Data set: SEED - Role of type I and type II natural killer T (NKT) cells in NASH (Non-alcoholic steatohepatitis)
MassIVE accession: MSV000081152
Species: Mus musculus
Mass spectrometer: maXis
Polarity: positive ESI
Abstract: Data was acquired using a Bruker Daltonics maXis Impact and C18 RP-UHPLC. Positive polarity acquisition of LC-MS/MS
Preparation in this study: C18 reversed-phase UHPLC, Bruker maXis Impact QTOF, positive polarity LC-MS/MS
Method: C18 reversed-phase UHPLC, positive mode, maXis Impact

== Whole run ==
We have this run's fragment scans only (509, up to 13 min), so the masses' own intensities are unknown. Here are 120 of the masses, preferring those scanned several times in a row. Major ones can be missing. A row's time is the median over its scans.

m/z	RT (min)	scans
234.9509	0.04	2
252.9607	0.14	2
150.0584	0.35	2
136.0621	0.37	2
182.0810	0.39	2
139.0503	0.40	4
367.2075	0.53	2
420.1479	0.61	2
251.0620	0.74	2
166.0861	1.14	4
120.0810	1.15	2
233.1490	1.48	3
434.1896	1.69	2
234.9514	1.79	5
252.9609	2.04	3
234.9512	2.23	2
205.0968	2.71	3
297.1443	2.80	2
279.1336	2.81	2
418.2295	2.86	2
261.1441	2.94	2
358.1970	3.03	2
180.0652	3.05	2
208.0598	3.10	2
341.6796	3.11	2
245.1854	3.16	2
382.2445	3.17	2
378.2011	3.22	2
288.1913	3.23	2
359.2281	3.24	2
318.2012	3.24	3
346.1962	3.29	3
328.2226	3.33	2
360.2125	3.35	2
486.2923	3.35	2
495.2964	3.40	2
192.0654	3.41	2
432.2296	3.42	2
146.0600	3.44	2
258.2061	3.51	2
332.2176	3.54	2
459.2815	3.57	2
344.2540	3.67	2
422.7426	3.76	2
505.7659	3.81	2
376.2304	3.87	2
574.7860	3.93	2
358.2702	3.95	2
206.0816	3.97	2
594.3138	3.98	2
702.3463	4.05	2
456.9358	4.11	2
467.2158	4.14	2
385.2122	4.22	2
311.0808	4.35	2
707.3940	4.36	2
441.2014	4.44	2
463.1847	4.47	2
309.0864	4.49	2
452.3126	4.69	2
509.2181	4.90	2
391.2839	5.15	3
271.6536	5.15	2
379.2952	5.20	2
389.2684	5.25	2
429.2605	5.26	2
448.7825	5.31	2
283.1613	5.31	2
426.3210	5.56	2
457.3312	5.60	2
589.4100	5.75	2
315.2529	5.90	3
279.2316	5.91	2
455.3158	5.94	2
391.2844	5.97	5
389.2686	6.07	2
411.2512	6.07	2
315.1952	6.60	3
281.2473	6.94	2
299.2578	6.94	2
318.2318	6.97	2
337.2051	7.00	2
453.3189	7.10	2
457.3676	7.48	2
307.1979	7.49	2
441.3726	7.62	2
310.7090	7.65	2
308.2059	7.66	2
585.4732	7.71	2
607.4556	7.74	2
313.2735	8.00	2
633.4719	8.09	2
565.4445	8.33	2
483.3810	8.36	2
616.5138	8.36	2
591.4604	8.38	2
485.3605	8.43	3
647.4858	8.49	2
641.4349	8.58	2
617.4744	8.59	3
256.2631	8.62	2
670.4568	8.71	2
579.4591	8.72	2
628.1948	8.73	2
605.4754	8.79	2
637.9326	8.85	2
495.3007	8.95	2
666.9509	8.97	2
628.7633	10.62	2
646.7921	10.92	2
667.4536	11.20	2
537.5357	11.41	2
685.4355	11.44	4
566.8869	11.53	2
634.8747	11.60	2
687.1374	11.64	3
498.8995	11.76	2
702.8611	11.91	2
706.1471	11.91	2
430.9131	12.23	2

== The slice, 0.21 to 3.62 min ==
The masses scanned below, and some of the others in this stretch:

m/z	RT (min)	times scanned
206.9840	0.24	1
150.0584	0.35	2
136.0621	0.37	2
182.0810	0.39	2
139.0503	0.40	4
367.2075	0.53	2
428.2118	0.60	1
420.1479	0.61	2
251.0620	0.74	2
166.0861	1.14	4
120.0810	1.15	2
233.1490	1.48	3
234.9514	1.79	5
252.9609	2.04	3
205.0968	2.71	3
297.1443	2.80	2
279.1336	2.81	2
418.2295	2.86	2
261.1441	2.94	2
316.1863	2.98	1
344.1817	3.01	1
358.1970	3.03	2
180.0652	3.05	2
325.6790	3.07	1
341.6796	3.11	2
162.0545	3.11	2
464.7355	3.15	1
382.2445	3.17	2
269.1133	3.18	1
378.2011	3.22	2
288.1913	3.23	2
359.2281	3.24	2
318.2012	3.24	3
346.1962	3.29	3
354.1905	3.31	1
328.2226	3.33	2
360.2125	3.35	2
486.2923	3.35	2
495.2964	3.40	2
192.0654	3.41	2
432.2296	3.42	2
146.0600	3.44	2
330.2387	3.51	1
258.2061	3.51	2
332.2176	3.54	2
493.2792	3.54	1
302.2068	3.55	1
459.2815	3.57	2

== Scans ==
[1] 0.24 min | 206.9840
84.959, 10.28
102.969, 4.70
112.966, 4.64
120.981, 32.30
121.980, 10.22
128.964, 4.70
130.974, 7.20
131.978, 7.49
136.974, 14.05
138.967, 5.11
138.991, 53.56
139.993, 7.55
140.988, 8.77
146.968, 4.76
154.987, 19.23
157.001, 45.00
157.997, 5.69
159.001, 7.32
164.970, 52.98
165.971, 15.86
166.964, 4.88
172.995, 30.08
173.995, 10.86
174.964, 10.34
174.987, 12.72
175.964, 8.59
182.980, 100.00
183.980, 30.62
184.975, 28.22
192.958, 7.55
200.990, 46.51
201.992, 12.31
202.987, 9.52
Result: Likely inorganic or metal-containing ion. Estimated probability 0.65.

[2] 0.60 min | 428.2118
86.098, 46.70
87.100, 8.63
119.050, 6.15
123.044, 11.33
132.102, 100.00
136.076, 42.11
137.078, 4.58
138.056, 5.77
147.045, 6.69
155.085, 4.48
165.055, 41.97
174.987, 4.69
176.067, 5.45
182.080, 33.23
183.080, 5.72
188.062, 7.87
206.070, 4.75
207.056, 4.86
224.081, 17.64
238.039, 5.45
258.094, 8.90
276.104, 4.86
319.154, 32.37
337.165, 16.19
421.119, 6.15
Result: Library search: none. No formula scored well. By mass alone: 136.076 C8H10NO+, 132.102 C6H14NO2+, 123.044 C7H7O2+.

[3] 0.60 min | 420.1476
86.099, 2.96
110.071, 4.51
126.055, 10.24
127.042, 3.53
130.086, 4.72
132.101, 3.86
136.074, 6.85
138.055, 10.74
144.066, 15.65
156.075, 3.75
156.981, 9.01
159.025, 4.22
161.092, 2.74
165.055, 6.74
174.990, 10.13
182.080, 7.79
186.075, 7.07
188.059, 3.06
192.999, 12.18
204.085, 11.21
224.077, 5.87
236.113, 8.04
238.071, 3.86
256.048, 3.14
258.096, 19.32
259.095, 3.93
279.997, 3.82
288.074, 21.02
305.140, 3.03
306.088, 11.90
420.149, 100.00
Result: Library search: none. No formula scored well. Losses from the precursor: C6H10O5 to 258.096. By mass alone: 161.092 C6H13N2O3+, 144.066 C6H10NO3+, 138.055 C7H8NO2+, 130.086 C6H12NO2+, 126.055 C6H8NO2+, 110.071 C5H8N3+.

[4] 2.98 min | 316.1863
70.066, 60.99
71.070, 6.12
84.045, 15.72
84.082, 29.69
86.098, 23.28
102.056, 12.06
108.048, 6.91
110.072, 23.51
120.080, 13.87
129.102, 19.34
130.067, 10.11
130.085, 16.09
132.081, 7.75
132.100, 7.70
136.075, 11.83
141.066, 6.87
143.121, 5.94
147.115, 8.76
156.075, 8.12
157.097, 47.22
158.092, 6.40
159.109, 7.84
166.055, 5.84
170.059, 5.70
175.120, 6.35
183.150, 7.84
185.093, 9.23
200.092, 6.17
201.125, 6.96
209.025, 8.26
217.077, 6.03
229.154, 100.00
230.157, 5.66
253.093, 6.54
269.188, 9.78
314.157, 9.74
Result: Best ion formula, uncertain: C14H26N3O5+. This spectrum alone may not be enough to confirm it. Estimated probability 0.65.
Peak formulas, by exact mass:
84.045 = C4H6NO+
110.072 = C5H8N3+
120.080 = C8H10N+
129.102 = C6H13N2O+
130.085 = C6H12NO2+
132.081 = C9H10N+
136.075 = C8H10NO+
141.066 = C6H9N2O2+
157.097 = C7H13N2O2+
158.092 = C6H12N3O2+
170.059 = C11H8NO+
183.150 = C10H19N2O+
185.093 = C8H13N2O3+
200.092 = C9H14NO4+
229.154 = C11H21N2O3+ loss of C3H5NO2

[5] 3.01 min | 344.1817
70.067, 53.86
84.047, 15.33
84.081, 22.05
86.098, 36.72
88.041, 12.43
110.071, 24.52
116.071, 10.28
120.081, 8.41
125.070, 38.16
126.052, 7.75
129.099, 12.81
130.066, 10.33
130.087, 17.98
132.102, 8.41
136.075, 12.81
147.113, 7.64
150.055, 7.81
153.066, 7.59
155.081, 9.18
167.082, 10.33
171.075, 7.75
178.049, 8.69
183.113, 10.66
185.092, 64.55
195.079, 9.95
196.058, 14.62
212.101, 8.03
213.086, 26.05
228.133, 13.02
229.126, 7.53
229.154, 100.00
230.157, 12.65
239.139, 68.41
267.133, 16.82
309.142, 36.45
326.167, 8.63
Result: Best ion formula, uncertain: C15H26N3O6+. Another ion of the same compound would help confirm this. Estimated probability 0.79.
Peak formulas, by exact mass:
84.081 = C5H10N+
110.071 = C5H8N3+
116.071 = C5H10NO2+
120.081 = C8H10N+
125.070 = C6H9N2O+
130.066 = C9H8N+
130.087 = C6H12NO2+
132.102 = C6H14NO2+
147.113 = C6H15N2O2+
150.055 = C8H8NO2+
153.066 = C7H9N2O2+
155.081 = C7H11N2O2+
167.082 = C8H11N2O2+
183.113 = C9H15N2O2+
185.092 = C8H13N2O3+
229.154 = C11H21N2O3+
239.139 = C12H19N2O3+
267.133 = C13H19N2O4+ loss of C2H7NO2

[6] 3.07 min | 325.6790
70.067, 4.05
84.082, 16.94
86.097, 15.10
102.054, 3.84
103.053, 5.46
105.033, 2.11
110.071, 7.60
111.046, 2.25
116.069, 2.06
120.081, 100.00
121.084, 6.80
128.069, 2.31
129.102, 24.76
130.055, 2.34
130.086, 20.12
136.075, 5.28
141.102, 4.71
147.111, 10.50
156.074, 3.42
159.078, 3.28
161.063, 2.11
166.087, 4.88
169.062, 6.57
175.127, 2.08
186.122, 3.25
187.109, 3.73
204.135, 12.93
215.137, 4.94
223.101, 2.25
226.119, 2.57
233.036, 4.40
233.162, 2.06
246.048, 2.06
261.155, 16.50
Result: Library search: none. No formula scored well. By mass alone: 120.081 C8H10N+, 110.071 C5H8N3+.

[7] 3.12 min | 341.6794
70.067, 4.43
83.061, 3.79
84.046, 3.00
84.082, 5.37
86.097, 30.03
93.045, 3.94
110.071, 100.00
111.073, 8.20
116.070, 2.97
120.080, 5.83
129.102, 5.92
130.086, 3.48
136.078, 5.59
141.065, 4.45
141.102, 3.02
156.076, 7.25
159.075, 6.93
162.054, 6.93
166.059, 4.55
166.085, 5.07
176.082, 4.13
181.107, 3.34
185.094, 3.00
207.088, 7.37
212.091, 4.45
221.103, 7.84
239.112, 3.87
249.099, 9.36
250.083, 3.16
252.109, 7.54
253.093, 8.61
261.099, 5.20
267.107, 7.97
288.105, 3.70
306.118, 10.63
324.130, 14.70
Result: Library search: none. No formula scored well. By mass alone: 129.102 C6H13N2O+, 120.080 C8H10N+, 110.071 C5H8N3+.

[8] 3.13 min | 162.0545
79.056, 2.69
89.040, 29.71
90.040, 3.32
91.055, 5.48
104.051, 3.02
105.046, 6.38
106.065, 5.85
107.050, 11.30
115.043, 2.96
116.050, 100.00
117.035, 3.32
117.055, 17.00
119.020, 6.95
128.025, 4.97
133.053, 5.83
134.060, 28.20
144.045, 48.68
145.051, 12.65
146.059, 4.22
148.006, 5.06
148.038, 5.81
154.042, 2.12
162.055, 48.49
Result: Likely formula C9H7NO2 ([M+H]+, ion C9H8NO2+). This scan alone may not settle the call. Estimated probability 0.91.
Ranked candidates for C9H7NO2 [M+H]+:
2,4-Quinolinediol, Oc1cc(O)c2ccccc2n1 0.19
2,8-Quinolinediol, O=c1ccc2cccc(O)c2[nH]1 0.05
quinoline-2,6-diol, Oc1ccc2nc(O)ccc2c1 0.04
7-hydroxy-1H-quinolin-2-one, O=c1ccc2ccc(O)cc2[nH]1 0.03
not listed 0.69
Peak formulas, by exact mass:
91.055 = C7H7+ loss of C2HNO2
106.065 = C7H8N+ loss of C2O2
116.050 = C8H6N+ loss of CH2O2
134.060 = C8H8NO+ loss of CO
144.045 = C9H6NO+ loss of H2O
162.055 = precursor

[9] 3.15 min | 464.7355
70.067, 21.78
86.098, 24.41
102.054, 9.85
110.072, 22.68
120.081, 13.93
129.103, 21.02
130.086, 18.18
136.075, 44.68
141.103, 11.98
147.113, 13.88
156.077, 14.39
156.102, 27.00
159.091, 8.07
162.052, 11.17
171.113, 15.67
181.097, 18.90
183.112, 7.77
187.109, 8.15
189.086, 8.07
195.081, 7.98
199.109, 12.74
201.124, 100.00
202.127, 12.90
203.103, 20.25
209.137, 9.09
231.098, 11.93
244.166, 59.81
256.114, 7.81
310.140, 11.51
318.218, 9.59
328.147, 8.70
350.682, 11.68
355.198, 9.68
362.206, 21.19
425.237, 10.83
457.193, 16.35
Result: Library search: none. No formula scored well. By mass alone: 171.113 C8H15N2O2+, 156.102 C8H14NO2+, 156.077 C6H10N3O2+, 147.113 C6H15N2O2+, 141.103 C7H13N2O+, 120.081 C8H10N+.

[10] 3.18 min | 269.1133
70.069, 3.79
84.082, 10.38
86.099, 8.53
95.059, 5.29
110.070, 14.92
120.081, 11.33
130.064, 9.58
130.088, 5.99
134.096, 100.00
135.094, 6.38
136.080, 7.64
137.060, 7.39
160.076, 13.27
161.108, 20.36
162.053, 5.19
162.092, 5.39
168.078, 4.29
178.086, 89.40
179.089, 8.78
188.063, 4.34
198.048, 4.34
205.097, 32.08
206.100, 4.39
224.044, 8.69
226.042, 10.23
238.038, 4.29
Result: Likely formula C12H16N2O5 ([M+H]+, ion C12H17N2O5+). Estimated probability 0.89. Class: Carboxylic acids and derivatives.
Ranked candidates for C12H16N2O5 [M+H]+:
NC(CCCCn1c(C=O)ccc1C(=O)O)C(=O)O (in silico) 0.19
not listed 0.81
Peak formulas, by exact mass:
84.082 = C5H10N+
120.081 = C8H10N+
134.096 = C9H12N+
137.060 = C8H9O2+
160.076 = C10H10NO+
161.108 = C10H13N2+
162.092 = C10H12NO+
178.086 = C10H12NO2+ loss of C2H5NO3
205.097 = C11H13N2O2+ loss of CH2O2 + H2O

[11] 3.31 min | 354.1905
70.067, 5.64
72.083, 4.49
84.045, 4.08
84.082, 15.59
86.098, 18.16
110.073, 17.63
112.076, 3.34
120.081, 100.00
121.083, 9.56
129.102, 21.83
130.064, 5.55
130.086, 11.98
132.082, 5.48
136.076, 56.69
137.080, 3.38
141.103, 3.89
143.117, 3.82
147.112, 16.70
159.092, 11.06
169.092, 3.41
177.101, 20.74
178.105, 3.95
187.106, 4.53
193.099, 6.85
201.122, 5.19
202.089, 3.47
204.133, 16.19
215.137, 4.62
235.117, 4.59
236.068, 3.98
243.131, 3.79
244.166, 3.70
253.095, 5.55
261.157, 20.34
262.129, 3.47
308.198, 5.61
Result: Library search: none. Ranked ion formulas (unconfirmed): C18H28NO6+, score 0.09. By mass alone: 159.092 C10H11N2+, 136.076 C8H10NO+, 129.102 C6H13N2O+, 120.081 C8H10N+.

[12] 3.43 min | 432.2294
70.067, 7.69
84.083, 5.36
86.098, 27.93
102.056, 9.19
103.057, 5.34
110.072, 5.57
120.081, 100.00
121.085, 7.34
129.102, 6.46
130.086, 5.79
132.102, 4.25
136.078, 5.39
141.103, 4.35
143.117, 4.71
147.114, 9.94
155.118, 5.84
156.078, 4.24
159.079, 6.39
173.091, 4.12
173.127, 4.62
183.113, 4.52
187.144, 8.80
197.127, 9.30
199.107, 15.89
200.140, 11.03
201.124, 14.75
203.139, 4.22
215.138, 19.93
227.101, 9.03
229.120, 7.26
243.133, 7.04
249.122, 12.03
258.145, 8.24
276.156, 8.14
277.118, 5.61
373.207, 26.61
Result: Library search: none. No formula scored well. By mass alone: 155.118 C8H15N2O+, 130.086 C6H12NO2+, 129.102 C6H13N2O+, 120.081 C8H10N+, 110.072 C5H8N3+.

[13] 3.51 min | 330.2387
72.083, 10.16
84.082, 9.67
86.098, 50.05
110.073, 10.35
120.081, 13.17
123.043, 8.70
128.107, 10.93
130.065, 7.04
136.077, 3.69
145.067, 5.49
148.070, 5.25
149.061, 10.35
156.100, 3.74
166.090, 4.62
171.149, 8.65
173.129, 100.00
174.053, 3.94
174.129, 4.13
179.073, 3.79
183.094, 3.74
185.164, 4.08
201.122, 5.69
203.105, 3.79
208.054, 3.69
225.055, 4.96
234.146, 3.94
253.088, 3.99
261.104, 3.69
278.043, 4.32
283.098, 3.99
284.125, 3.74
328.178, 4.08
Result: Likely formula C16H31N3O4 ([M+H]+, ion C16H32N3O4+). This scan alone may not settle the call. Estimated probability 0.92.
Ranked candidates for C16H31N3O4 [M+H]+:
Val-Val-Ile, CCC(C)C(NC(=O)C(NC(=O)C(N)C(C)C)C(C)C)C(=O)O 0.27
Val-Val-Leu, CC(C)CC(NC(=O)C(NC(=O)C(N)C(C)C)C(C)C)C(=O)O 0.08
not listed 0.65
Peak formulas, by exact mass:
120.081 = C8H10N+
128.107 = C7H14NO+
130.065 = C9H8N+
149.061 = C9H9O2+
171.149 = C9H19N2O+
173.129 = C8H17N2O2+

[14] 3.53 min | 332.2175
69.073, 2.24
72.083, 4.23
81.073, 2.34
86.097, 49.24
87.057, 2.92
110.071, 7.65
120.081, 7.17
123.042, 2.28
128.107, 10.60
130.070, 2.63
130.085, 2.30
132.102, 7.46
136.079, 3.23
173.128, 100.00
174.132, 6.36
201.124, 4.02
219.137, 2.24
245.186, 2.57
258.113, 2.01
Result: Likely formula C15H29N3O5 ([M+H]+, ion C15H30N3O5+). Estimated probability 0.95. Class: Carboxylic acids and derivatives.
Ranked candidates for C15H29N3O5 [M+H]+:
Ser-Ile-Ile, CCC(C)C(NC(=O)C(NC(=O)C(N)CO)C(C)CC)C(=O)O 0.16
Ser-Ile-Leu, CCC(C)C(NC(=O)C(N)CO)C(=O)NC(CC(C)C)C(=O)O 0.10
Ser-Leu-Leu, CC(C)CC(NC(=O)C(CC(C)C)NC(=O)C(N)CO)C(=O)O 0.04
Ser-Leu-Ile, CCC(C)C(NC(=O)C(CC(C)C)NC(=O)C(N)CO)C(=O)O 0.04
not listed 0.66
Peak formulas, by exact mass:
86.097 = C5H12N+
110.071 = C5H8N3+
120.081 = C8H10N+
128.107 = C7H14NO+
132.102 = C6H14NO2+
173.128 = C8H17N2O2+
201.124 = C9H17N2O3+

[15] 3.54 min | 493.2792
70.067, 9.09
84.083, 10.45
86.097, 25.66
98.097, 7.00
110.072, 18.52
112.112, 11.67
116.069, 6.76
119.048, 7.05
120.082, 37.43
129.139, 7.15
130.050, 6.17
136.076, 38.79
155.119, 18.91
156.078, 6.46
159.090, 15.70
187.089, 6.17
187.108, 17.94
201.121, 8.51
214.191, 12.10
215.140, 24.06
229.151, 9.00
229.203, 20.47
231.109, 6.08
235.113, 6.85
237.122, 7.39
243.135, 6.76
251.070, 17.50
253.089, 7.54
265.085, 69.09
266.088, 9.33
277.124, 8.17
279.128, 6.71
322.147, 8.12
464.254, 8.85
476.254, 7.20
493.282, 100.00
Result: Best ion formula, uncertain: C28H37N4O4+. This spectrum alone may not be enough to confirm it. Estimated probability 0.62.
Ranked candidates for C28H36N4O4 [M+H]+:
O=C1C2c3cc(ccc3OC2c2ccc(O)cc2)C2CC(O)=NCCCN1CCCCNCCCN2 0.22
O=C1CC2NCCCNCCCCN(CCCN1)C(=O)C=Cc1ccc(O)c(c1)Oc1ccc2cc1 0.05
O=C1CC2NCCCNCCCCN(CCCN1)C(=O)C1c3c(cccc32)OC1c1ccc(O)cc1 0.03
not listed 0.70
Peak formulas, by exact mass:
86.097 = C5H12N+
98.097 = C6H12N+
112.112 = C7H14N+
119.048 = C6H5N3+•
120.082 = C8H10N+
129.139 = C7H17N2+
130.050 = C5H8NO3+
136.076 = C8H10NO+
155.119 = C8H15N2O+
156.078 = C6H10N3O2+
187.108 = C8H15N2O3+
214.191 = C11H24N3O+
215.140 = C10H19N2O3+
229.203 = C11H25N4O+
231.109 = C8H15N4O4+
235.113 = C17H15O+
251.070 = C16H11O3+
253.089 = C19H11N+•
464.254 = C27H34N3O4+ loss of CH3N
476.254 = C28H34N3O4+ loss of NH3
493.282 = precursor

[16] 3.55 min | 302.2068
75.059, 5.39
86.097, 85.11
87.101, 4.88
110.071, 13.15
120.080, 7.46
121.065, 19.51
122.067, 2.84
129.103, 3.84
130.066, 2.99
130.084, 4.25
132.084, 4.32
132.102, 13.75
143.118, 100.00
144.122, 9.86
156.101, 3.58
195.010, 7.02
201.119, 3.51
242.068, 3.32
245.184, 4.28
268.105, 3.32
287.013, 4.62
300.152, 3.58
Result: Likely formula C14H27N3O4 ([M+H]+, ion C14H28N3O4+). This scan alone may not settle the call. Estimated probability 0.92.
Ranked candidates for C14H27N3O4 [M+H]+:
Ala-Leu-Val, CC(C)CC(NC(=O)C(C)N)C(=O)NC(C(=O)O)C(C)C 0.11
Ala-Ile-Val, CCC(C)C(NC(=O)C(C)N)C(=O)NC(C(=O)O)C(C)C 0.10
Leu-Ala-Val, CC(C)CC(N)C(=O)NC(C)C(=O)NC(C(=O)O)C(C)C 0.03
not listed 0.76
Peak formulas, by exact mass:
86.097 = C5H12N+
110.071 = C5H8N3+
121.065 = C8H9O+
132.102 = C6H14NO2+
143.118 = C7H15N2O+

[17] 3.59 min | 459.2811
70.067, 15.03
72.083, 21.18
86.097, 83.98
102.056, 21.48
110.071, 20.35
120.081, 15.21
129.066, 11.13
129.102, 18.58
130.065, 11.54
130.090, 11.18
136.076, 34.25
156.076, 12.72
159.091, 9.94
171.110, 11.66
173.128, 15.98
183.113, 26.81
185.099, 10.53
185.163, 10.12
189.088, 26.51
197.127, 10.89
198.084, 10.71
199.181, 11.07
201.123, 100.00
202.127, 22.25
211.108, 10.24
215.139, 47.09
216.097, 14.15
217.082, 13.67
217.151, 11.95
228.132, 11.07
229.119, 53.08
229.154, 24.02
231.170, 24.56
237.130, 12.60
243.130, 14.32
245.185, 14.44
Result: Likely formula C21H38N4O7 ([M+H]+, ion C21H39N4O7+). Estimated probability 0.86.
Peak formulas, by exact mass:
86.097 = C5H12N+
102.056 = C4H8NO2+
110.071 = C5H8N3+
120.081 = C8H10N+
129.066 = C5H9N2O2+
129.102 = C6H13N2O+
130.065 = C9H8N+
136.076 = C8H10NO+
156.076 = C6H10N3O2+
159.091 = C10H11N2+
173.128 = C8H17N2O2+
183.113 = C9H15N2O2+
189.088 = C7H13N2O4+
199.181 = C11H23N2O+
201.123 = C9H17N2O3+
211.108 = C10H15N2O3+
215.139 = C10H19N2O3+
217.082 = C8H13N2O5+
229.119 = C10H17N2O4+
231.170 = C11H23N2O3+
243.130 = C6H19N4O6+
245.185 = C12H25N2O3+

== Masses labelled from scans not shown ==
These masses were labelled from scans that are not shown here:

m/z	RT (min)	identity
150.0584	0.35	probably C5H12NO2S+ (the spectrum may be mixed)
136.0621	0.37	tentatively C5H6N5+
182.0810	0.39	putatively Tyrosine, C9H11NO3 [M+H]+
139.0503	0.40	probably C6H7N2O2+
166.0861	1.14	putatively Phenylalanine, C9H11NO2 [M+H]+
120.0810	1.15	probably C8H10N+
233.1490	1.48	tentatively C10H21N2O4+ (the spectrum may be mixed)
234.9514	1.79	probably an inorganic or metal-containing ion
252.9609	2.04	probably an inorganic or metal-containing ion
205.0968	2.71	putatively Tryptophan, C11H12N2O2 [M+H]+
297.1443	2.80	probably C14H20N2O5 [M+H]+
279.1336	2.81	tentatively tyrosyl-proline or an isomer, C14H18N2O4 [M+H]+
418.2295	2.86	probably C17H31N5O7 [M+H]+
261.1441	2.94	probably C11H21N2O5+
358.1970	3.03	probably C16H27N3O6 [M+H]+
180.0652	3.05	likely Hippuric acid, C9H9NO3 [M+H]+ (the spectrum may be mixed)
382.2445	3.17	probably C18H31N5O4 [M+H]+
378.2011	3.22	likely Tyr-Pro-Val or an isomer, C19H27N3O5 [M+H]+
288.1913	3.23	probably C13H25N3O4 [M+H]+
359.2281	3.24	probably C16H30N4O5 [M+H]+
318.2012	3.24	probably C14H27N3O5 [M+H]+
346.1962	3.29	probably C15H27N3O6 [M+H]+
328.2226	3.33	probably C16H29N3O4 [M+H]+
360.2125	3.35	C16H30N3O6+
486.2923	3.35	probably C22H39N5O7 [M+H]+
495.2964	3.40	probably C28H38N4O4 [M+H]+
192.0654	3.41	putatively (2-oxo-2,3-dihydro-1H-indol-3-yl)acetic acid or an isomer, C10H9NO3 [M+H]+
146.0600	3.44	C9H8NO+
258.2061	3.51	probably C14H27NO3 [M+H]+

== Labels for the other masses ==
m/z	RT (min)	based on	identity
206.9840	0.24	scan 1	probably an inorganic or metal-containing ion
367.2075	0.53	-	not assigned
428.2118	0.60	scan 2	not assigned
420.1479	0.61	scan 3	not assigned
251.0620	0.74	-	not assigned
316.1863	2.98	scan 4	tentatively C14H26N3O5+
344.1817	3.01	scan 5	tentatively C15H26N3O6+
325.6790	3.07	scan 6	not assigned
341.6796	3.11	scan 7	not assigned
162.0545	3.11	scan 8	probably C9H7NO2 [M+H]+
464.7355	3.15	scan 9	not assigned
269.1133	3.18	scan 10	probably C12H16N2O5 [M+H]+
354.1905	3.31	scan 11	not assigned
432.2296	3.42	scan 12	not assigned
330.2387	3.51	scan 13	probably C16H31N3O4 [M+H]+
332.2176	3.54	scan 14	probably C15H29N3O5 [M+H]+
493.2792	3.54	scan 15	tentatively C28H37N4O4+
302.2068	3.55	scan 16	probably C14H27N3O4 [M+H]+
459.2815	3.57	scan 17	probably C21H38N4O7 [M+H]+